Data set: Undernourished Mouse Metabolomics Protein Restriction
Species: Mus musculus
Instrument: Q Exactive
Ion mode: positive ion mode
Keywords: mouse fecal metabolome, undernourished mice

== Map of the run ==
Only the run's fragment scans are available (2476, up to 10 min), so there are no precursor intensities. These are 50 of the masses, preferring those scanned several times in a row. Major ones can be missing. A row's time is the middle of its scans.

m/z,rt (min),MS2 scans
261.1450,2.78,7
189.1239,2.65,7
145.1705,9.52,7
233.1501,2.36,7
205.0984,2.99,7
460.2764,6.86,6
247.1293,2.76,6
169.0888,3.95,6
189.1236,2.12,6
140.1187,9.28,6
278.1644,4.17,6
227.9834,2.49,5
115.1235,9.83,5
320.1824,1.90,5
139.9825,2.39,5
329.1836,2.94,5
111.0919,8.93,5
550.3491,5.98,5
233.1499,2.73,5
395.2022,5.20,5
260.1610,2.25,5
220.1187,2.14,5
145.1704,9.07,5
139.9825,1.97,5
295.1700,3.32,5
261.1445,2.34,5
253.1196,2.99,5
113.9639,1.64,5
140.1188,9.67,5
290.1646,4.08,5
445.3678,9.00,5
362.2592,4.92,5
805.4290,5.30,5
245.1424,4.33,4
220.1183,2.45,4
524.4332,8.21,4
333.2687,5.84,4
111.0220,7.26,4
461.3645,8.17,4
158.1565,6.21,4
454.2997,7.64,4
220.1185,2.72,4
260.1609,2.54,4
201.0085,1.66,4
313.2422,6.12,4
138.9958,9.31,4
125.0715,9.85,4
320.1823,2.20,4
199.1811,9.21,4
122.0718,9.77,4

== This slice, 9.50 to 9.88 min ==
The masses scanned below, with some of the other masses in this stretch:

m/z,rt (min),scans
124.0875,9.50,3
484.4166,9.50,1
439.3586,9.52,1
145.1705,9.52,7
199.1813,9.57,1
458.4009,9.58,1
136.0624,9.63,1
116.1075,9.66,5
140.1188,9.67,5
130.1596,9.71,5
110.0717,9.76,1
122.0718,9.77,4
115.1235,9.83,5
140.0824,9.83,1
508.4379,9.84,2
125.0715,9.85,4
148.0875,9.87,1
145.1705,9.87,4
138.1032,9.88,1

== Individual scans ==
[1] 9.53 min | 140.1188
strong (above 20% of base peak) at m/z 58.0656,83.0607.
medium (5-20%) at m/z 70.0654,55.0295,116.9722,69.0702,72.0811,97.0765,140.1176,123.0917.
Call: C7H14N3+; most likely C7H13N3 as [M+H]+. No structure assigned.
Peaks: m/z 140.1176 C7H14N3+ precursor; m/z 123.0917 C7H11N2+; m/z 97.0765 C5H9N2+; m/z 83.0607 C4H7N2+; m/z 72.0811 C4H10N+; m/z 70.0654 C4H8N+; m/z 69.0702 C5H9+; m/z 58.0656 C3H8N+; m/z 55.0295 C2H3N2+
Ranked candidates for C7H13N3 [M+H]+: Triazabicyclodecene, C1CN=C2NCCCN2C1, p=0.23; other, p=0.77

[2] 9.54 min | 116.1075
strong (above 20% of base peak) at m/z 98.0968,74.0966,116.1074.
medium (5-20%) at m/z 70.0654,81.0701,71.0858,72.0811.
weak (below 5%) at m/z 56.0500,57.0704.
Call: Ion formula C6H14NO+; adduct and structure open.
Peaks: m/z 116.1074 C6H14NO+ precursor; m/z 98.0968 C6H12N+; m/z 81.0701 C6H9+; m/z 74.0966 C4H12N+; m/z 72.0811 C4H10N+; m/z 71.0858 C5H11+; m/z 70.0654 C4H8N+

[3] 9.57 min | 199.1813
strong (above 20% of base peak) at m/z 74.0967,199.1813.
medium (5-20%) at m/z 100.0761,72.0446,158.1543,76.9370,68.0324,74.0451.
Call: C11H23N2O+; most likely C11H22N2O as [M+H]+. No structure assigned. Class: Organic carbonic acids and derivatives.
Peaks: m/z 199.1813 C11H23N2O+ precursor; m/z 158.1543 C9H20NO+; m/z 100.0761 C5H10NO+; m/z 74.0967 C4H12N+; m/z 72.0446 C3H6NO+
Ranked candidates for C11H22N2O [M+H]+: 3-cyclohexyl-1,1-diethylurea, CCN(CC)C(=O)NC1CCCCC1, p=0.20; other, p=0.80

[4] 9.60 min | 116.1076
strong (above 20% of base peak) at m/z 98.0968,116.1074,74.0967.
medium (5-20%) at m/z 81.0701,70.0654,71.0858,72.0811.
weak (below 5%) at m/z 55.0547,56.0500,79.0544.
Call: Ion formula C6H14NO+; adduct and structure open.
Peaks: m/z 116.1074 C6H14NO+ precursor; m/z 98.0968 C6H12N+; m/z 81.0701 C6H9+; m/z 74.0967 C4H12N+; m/z 72.0811 C4H10N+; m/z 71.0858 C5H11+; m/z 70.0654 C4H8N+

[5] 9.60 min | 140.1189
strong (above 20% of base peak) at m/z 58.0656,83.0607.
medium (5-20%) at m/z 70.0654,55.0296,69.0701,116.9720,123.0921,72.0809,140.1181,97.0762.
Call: C7H14N3+; most likely C7H13N3 as [M+H]+. No structure assigned.
Peaks: m/z 140.1181 C7H14N3+ precursor; m/z 123.0921 C7H11N2+; m/z 97.0762 C5H9N2+; m/z 83.0607 C4H7N2+; m/z 72.0809 C4H10N+; m/z 70.0654 C4H8N+; m/z 69.0701 C5H9+; m/z 58.0656 C3H8N+; m/z 55.0296 C2H3N2+
Ranked candidates for C7H13N3 [M+H]+: Triazabicyclodecene, C1CN=C2NCCCN2C1, p=0.23; other, p=0.77

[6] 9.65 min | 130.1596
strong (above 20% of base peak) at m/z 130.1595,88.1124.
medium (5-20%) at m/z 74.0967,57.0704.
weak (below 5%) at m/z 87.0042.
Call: Ion formula C8H20N+; adduct and structure open. Class: Organonitrogen compounds.
Peaks: m/z 130.1595 C8H20N+ precursor; m/z 88.1124 C5H14N+; m/z 74.0967 C4H12N+; m/z 57.0704 C4H9+

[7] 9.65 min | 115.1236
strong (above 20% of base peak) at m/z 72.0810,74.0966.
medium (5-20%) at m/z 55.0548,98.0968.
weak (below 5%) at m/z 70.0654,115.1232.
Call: C6H15N2+; most likely C6H14N2 as [M+H]+. No structure assigned.
Peaks: m/z 115.1232 C6H15N2+ precursor; m/z 98.0968 C6H12N+; m/z 74.0966 C4H12N+; m/z 72.0810 C4H10N+; m/z 70.0654 C4H8N+; m/z 55.0548 C4H7+

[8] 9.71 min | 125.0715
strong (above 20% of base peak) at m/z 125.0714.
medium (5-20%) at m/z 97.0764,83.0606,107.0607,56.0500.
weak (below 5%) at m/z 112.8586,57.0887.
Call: C6H9N2O+; most likely C6H8N2O as [M+H]+. No structure assigned.
Peaks: m/z 125.0714 C6H9N2O+ precursor; m/z 107.0607 C6H7N2+; m/z 97.0764 C5H9N2+; m/z 83.0606 C4H7N2+; m/z 56.0500 C3H6N+

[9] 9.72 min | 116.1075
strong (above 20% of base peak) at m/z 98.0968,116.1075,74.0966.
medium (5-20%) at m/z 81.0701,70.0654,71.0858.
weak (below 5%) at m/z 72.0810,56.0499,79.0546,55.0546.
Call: Ion formula C6H14NO+; adduct and structure open.
Peaks: m/z 116.1075 C6H14NO+ precursor; m/z 98.0968 C6H12N+; m/z 81.0701 C6H9+; m/z 74.0966 C4H12N+; m/z 72.0810 C4H10N+; m/z 71.0858 C5H11+; m/z 70.0654 C4H8N+

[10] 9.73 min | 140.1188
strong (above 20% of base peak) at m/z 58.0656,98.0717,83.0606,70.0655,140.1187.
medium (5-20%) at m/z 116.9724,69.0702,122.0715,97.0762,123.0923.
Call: C7H14N3+; most likely C7H13N3 as [M+H]+. No structure assigned.
Peaks: m/z 140.1187 C7H14N3+ precursor; m/z 123.0923 C7H11N2+; m/z 98.0717 C4H8N3+; m/z 97.0762 C5H9N2+; m/z 83.0606 C4H7N2+; m/z 70.0655 C4H8N+; m/z 69.0702 C5H9+; m/z 58.0656 C3H8N+
Ranked candidates for C7H13N3 [M+H]+: Triazabicyclodecene, C1CN=C2NCCCN2C1, p=0.23; other, p=0.77

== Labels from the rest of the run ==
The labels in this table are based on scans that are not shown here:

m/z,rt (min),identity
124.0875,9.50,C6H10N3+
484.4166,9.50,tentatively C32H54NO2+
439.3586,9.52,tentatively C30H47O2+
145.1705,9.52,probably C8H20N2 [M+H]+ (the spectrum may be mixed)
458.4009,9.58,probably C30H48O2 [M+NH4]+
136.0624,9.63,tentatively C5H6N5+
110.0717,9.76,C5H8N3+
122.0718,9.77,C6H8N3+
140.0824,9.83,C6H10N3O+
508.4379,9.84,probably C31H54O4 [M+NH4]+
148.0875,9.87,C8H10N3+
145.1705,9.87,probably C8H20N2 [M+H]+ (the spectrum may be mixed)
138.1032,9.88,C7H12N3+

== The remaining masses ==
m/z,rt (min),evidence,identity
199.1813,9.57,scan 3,probably C11H22N2O [M+H]+
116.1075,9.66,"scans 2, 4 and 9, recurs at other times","C6H14NO+ (perhaps background, or a peak's tail)"
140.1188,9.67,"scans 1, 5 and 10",probably C7H13N3 [M+H]+
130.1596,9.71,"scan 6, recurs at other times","C8H20N+ (perhaps background, or a peak's tail)"
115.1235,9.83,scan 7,probably C6H14N2 [M+H]+
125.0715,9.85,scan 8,probably C6H8N2O [M+H]+